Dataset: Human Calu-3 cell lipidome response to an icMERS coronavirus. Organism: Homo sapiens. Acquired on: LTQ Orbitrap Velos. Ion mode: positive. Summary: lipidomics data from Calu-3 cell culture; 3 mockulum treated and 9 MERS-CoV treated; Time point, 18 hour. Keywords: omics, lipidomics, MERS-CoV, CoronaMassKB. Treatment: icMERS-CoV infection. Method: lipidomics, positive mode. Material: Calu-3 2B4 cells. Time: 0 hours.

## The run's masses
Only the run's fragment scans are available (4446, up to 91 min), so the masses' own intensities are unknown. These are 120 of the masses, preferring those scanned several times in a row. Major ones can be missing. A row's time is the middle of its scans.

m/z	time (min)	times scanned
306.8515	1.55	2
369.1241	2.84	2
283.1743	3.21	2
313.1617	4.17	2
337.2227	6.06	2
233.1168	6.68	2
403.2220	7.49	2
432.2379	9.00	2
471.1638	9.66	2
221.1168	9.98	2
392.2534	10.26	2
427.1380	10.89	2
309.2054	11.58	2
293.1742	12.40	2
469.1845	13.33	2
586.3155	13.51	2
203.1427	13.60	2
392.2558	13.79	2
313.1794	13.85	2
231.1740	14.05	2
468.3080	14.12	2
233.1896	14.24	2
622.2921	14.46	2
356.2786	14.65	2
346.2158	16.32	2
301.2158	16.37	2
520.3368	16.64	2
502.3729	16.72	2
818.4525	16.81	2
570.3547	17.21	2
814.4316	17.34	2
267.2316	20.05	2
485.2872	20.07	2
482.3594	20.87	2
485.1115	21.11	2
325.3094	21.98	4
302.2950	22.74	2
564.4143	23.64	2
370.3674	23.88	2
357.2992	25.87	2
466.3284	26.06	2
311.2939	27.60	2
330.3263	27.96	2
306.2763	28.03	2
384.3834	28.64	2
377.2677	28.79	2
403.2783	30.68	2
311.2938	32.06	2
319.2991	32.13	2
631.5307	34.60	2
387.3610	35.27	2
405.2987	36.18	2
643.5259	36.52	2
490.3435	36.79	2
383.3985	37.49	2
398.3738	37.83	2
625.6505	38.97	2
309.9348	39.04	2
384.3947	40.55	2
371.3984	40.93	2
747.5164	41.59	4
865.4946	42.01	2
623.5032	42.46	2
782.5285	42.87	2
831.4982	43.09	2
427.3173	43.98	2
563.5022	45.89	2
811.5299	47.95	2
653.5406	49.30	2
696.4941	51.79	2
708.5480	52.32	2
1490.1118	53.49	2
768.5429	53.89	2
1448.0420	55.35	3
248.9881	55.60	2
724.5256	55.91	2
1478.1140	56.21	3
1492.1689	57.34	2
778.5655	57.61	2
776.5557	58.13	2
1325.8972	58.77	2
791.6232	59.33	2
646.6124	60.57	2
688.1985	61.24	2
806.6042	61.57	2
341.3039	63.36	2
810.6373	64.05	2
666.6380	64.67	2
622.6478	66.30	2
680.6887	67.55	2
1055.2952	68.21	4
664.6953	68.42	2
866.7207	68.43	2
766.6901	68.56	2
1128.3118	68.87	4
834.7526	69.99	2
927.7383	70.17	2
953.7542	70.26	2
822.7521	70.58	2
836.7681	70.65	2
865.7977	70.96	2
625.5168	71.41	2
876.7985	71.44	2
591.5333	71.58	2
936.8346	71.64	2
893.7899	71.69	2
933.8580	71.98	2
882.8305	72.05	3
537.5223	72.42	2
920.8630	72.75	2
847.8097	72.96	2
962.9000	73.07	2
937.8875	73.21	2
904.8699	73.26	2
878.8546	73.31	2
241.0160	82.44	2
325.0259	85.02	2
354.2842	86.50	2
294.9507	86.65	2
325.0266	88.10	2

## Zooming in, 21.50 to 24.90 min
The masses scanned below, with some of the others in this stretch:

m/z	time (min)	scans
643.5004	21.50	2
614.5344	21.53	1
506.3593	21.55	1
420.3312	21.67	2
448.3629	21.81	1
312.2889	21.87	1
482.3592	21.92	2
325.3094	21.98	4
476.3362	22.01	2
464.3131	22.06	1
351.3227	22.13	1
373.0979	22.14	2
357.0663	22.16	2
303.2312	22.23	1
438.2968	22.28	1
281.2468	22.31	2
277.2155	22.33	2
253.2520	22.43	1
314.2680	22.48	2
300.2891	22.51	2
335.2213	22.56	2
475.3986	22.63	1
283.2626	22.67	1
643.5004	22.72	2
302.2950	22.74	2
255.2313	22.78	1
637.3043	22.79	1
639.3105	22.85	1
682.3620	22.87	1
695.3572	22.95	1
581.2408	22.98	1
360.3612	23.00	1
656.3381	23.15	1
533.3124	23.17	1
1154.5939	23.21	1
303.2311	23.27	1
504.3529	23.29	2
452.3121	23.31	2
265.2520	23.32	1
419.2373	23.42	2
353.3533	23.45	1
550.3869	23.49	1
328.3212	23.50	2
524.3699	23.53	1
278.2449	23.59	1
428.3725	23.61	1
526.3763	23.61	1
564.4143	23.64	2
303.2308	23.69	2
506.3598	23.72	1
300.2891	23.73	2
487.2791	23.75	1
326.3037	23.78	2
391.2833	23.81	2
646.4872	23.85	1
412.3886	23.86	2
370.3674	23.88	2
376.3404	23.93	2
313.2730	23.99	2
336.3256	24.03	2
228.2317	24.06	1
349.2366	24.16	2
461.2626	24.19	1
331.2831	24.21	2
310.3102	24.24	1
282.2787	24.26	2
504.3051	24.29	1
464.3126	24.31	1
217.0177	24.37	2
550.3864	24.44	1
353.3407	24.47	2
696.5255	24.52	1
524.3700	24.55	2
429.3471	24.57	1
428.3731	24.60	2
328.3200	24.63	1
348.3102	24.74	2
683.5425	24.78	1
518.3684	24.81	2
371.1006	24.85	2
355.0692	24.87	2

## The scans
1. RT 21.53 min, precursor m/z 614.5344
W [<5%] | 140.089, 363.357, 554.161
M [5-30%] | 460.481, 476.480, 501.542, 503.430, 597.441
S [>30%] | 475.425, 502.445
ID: Ion formula probably C36H72NO6+.
Assigned peaks:
  503.430 C29H59O6+
  502.445 C29H60NO5+

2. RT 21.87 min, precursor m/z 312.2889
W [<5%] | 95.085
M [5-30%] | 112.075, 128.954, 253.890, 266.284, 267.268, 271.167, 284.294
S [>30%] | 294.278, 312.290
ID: Likely formula C19H37NO2 ([M+H]+, ion C19H38NO2+).
Assigned peaks:
  312.290 C19H38NO2+ (precursor)
  294.278 C19H36NO+ loss of H2O
  284.294 C18H38NO+ loss of CO
  267.268 C18H35O+ loss of CH3NO
  266.284 C18H36N+ loss of CH2O2
  112.075 C6H10NO+
  95.085 C7H11+
Possible structures for C19H37NO2 [M+H]+ (probability):
  CCCCCCCCCCCCCC=CC(O)C(C)NC=O (in silico) (8%)
  N-(3-oxopropyl)hexadecanamide, CCCCCCCCCCCCCCCC(=O)NCCC=O (3%)
  other (89%)

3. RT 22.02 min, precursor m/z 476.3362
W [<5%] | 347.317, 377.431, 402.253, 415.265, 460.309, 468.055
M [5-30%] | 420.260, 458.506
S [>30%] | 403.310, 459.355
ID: Ion formula probably C28H46NO5+. A better scan would help confirm this. Much of the strong signal is not assigned to this ion.

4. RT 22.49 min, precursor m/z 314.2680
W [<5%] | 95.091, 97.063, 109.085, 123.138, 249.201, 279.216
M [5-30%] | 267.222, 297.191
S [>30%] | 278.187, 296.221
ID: Ion formula probably C18H36NO3+. Much of the strong signal is not assigned to this ion.

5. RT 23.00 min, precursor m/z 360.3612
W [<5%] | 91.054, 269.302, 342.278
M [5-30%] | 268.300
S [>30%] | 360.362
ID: [M]+ of C25H46N: Cetalkonium, CCCCCCCCCCCCCCCC[N+](C)(C)Cc1ccccc1, or an isomer much like it. Class: Benzene and substituted derivatives.
Assigned peaks:
  360.362 C25H46N+ (precursor)
  268.300 C18H38N+ loss of C7H8
  91.054 C7H7+

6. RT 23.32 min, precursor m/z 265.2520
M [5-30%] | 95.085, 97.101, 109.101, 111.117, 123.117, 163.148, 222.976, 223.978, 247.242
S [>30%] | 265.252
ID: Ion formula C18H33O+; adduct and structure open. Class: Fatty Acyls.
Assigned peaks:
  265.252 C18H33O+ (precursor)
  247.242 C18H31+ loss of H2O
  163.148 C12H19+
  123.117 C9H15+
  111.117 C8H15+
  109.101 C8H13+
  97.101 C7H13+
  95.085 C7H11+

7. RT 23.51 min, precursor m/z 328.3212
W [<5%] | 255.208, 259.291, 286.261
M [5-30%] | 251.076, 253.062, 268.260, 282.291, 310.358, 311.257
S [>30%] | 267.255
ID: Tentatively the lipid NAE 18:0 (C20H41NO2, [M+H]+). A better scan would help confirm this.

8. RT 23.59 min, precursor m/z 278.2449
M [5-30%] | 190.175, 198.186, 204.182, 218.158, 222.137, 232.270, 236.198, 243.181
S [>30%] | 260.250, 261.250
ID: Ion formula probably C16H33NNaO+. Another ion of the same compound would help confirm this.

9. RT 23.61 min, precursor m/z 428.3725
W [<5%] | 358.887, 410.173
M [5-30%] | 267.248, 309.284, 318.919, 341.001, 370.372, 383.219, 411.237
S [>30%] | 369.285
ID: Ion formula probably C25H50NO4+.

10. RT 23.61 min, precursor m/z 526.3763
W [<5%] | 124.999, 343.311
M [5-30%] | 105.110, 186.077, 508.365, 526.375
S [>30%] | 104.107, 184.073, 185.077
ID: Ion formula C26H55NO7P+; adduct and structure open. Class: Glycerophospholipids. The selected precursor is its M+2 isotope peak.

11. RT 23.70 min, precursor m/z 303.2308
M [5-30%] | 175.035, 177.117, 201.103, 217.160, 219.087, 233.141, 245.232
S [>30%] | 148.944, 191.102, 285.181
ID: Ion formula C20H31O2+; adduct and structure open. A better scan would help confirm this. Much of the strong signal is not assigned to this ion.

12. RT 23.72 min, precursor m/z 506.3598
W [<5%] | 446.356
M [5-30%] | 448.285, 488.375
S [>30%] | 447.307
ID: Ion formula C26H53NO6P+; adduct and structure open. A better scan would help confirm this.

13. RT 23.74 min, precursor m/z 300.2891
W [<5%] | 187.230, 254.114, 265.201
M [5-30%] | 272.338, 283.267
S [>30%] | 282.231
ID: Ion formula probably C18H38NO2+. Much of the strong signal is not assigned to this ion.

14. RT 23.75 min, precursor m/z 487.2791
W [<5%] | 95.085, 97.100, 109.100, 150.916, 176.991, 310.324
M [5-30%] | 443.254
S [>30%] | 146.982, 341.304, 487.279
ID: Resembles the [M+Na]+ spectrum of LPA 18:0 (m/z 461.2639); the precursor differs by +C2H2. That gives C23H45O7P ([M+Na]+). Suggests C2H2 more (two carbons and a double bond). The link is tentative.
Assigned peaks:
  487.279 C23H45NaO7P+ (precursor)
  341.304 C21H41O3+
  176.991 C3H7NaO5P+
  146.982 C2H5NaO4P+
  109.100 C8H13+
  97.100 C7H13+
  95.085 C7H11+

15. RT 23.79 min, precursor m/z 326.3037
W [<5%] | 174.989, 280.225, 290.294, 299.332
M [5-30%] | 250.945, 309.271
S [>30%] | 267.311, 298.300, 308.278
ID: Ion formula C20H40NO2+; adduct and structure open. A better scan would help confirm this. Much of the strong signal is not assigned to this ion.

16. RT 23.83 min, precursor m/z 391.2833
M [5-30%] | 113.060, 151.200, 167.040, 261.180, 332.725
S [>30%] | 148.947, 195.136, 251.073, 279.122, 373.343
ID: Ion formula probably C24H39O4+. Much of the strong signal is not assigned to this ion.

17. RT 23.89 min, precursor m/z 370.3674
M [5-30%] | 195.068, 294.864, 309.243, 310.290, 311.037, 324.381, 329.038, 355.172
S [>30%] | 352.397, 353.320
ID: Ion formula C23H48NO2+; adduct and structure open. A better scan would help confirm this. Much of the strong signal is not assigned to this ion.

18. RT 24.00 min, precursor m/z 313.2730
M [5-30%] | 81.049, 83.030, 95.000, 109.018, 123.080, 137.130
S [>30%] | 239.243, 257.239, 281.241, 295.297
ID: Ion formula C19H37O3+; adduct and structure open. A better scan would help confirm this.

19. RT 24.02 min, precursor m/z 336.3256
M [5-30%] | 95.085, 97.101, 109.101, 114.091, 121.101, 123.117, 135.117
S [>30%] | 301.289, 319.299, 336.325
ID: Tentatively the lipid FA 22:2 amide (C22H41NO, [M+H]+).
Assigned peaks:
  336.325 C22H42NO+ (precursor)
  319.299 C22H39O+ loss of NH3
  301.289 C22H37+ loss of H2O + NH3
  135.117 C10H15+
  123.117 C9H15+
  121.101 C9H13+
  114.091 C6H12NO+
  109.101 C8H13+
  97.101 C7H13+
  95.085 C7H11+

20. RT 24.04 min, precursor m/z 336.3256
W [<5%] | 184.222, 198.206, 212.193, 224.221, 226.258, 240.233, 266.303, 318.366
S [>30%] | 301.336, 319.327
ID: Ion formula C22H42NO+; adduct and structure open. A better scan would help confirm this. Much of the strong signal is not assigned to this ion.

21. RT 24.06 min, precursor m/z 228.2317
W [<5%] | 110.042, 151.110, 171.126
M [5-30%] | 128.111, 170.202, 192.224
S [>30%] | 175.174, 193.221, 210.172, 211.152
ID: Ion formula probably C14H30NO+. Much of the strong signal is not assigned to this ion.

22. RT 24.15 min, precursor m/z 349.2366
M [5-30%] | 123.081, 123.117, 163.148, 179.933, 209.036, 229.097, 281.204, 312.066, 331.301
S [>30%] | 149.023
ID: Ion formula probably C21H33O4+.
Assigned peaks:
  163.148 C12H19+
  149.023 C8H5O3+
  123.117 C9H15+
  123.081 C8H11O+

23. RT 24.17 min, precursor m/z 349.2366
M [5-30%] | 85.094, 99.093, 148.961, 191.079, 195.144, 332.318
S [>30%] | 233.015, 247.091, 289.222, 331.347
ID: Ion formula probably C21H33O4+. Much of the strong signal is not assigned to this ion.

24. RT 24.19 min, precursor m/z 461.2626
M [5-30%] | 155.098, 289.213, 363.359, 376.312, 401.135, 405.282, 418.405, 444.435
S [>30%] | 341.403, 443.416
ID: Ion formula C21H43NaO7P+; adduct and structure open. A better scan would help confirm this.

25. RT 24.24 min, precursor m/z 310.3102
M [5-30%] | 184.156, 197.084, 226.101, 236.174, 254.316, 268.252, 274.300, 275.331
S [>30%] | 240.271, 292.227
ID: Ion formula probably C20H40NO+. A better scan would help confirm this.

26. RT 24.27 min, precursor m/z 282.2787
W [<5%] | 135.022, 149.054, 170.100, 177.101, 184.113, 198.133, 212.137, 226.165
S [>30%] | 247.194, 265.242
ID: Ion formula C18H36NO+; adduct and structure open. A better scan would help confirm this.

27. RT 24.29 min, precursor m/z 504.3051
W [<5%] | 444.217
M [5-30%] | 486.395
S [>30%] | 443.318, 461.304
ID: Ion formula probably C23H48NNaO7P+. A better scan would help confirm this.

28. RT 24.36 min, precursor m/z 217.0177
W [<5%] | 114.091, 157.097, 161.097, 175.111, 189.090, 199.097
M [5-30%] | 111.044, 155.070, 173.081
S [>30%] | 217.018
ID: Fragments with one fitting formula: 111.044 C6H7O2+.

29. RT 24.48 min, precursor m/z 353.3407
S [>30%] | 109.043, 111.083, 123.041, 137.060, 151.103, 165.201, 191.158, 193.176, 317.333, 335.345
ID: Ion formula C23H45O2+; adduct and structure open. A better scan would help confirm this.

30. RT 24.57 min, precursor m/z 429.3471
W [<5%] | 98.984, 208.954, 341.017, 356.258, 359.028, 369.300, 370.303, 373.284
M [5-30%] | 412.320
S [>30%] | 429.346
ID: Ion formula probably C27H45N2O2+.
Assigned peaks:
  429.346 C27H45N2O2+ (precursor)
  412.320 C27H42NO2+ loss of NH3
  373.284 C23H37N2O2+ loss of C4H8
  356.258 C23H34NO2+ loss of C4H11N

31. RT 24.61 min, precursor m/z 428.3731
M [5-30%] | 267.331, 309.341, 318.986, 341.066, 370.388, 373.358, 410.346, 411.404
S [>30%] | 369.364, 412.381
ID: Ion formula probably C25H50NO4+.

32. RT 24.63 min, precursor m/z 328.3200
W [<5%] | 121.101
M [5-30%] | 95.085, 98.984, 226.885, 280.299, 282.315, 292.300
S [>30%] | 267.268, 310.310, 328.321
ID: Ion formula C20H42NO2+; adduct and structure open.
Assigned peaks:
  328.321 C20H42NO2+ (precursor)
  310.310 C20H40NO+ loss of H2O
  292.300 C20H38N+ loss of 2 H2O
  282.315 C19H40N+ loss of CH2O2
  280.299 C19H38N+ loss of CH4O2
  267.268 C18H35O+ loss of C2H7NO
  95.085 C7H11+
Possible structures for C20H41NO2 [M+H]+ (probability):
  N,N-Dimethylsphingosine, CCCCCCCCCCCCCC=CC(O)C(CO)N(C)C (14%)
  2-aminoicosanoic acid, CCCCCCCCCCCCCCCCCCC(N)C(=O)O (5%)
  NAE 18:0, CCCCCCCCCCCCCCCCCC(=O)NCCO (4%)
  6-(tetradecylamino)hexanoic acid, CCCCCCCCCCCCCCNCCCCCC(=O)O (3%)
  other (74%)

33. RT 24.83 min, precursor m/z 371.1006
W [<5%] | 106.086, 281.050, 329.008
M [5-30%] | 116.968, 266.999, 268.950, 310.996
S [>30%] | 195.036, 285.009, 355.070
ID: Reads as siloxane background ion.

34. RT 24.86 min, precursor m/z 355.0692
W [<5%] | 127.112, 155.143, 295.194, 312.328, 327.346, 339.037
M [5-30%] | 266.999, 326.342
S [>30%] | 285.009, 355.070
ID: Reads as siloxane background ion.

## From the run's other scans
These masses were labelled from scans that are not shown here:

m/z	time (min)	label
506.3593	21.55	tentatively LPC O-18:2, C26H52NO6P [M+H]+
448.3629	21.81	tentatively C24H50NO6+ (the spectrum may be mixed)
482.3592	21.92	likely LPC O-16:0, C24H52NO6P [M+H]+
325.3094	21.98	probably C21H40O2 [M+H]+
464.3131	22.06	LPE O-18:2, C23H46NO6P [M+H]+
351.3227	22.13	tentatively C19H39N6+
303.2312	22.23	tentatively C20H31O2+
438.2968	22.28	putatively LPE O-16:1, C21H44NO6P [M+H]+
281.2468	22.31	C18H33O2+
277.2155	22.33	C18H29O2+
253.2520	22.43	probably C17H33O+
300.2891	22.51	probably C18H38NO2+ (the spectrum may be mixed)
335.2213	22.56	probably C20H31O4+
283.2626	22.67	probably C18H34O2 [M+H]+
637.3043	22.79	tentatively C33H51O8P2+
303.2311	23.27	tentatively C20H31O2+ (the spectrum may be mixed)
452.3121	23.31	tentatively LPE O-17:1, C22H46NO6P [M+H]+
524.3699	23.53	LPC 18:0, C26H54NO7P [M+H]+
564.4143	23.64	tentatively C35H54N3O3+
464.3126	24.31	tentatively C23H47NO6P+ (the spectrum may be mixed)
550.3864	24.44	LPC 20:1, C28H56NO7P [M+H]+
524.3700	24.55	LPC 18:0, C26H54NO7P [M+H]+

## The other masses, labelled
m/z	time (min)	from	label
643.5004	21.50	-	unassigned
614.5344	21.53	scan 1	tentatively C36H72NO6+
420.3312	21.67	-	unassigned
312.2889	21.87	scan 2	probably C19H37NO2 [M+H]+
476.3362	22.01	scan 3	tentatively C28H46NO5+ (the spectrum may be mixed)
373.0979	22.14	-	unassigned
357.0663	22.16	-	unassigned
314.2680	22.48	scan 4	tentatively C18H36NO3+ (the spectrum may be mixed)
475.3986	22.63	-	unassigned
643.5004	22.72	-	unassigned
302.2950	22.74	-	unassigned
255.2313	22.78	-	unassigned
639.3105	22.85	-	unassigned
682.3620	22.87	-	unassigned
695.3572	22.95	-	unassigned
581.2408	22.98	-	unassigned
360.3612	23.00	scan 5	Cetalkonium or an isomer, C25H46N [M]+, usually a lab contaminant
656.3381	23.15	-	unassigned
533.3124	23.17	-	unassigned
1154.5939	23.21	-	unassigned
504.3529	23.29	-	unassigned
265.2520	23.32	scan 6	C18H33O+
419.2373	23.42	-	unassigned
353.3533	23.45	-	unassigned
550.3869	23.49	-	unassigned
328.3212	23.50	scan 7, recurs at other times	tentatively NAE 18:0, C20H41NO2 [M+H]+ (perhaps background, or a peak's tail)
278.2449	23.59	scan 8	tentatively C16H33NNaO+
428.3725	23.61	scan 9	tentatively C25H50NO4+
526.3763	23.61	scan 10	perhaps an isotope peak of C26H55NO7P+
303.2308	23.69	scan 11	probably C20H31O2+ (the spectrum may be mixed)
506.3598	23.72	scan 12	probably C26H53NO6P+
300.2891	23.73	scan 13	tentatively C18H38NO2+ (the spectrum may be mixed)
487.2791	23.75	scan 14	probably C23H45O7P [M+Na]+
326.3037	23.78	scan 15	probably C20H40NO2+ (the spectrum may be mixed)
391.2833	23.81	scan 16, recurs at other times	tentatively C24H39O4+ (the spectrum may be mixed) (perhaps background, or a peak's tail)
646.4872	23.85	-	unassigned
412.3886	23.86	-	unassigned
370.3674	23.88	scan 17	probably C23H48NO2+ (the spectrum may be mixed)
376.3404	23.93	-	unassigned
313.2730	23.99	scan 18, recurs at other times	probably C19H37O3+ (perhaps background, or a peak's tail)
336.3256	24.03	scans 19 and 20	tentatively FA 22:2 amide, C22H41NO [M+H]+, usually a lab contaminant
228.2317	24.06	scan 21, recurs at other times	tentatively C14H30NO+ (the spectrum may be mixed) (perhaps background, or a peak's tail)
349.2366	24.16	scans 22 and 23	tentatively C21H33O4+
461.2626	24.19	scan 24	probably C21H43NaO7P+
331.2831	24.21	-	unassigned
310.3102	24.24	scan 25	tentatively C20H40NO+
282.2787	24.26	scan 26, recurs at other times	probably C18H36NO+ (perhaps background, or a peak's tail)
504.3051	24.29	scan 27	tentatively C23H48NNaO7P+
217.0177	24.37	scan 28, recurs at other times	unassigned (perhaps background, or a peak's tail)
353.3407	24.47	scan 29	probably C23H45O2+
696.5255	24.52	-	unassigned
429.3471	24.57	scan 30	tentatively C27H45N2O2+
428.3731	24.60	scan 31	tentatively C25H50NO4+
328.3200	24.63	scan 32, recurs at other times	C20H42NO2+ (perhaps background, or a peak's tail)
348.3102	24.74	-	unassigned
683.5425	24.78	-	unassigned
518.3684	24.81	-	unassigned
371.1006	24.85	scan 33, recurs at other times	probably a siloxane background ion (perhaps background, or a peak's tail)
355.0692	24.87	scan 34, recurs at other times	probably a siloxane background ion (perhaps background, or a peak's tail)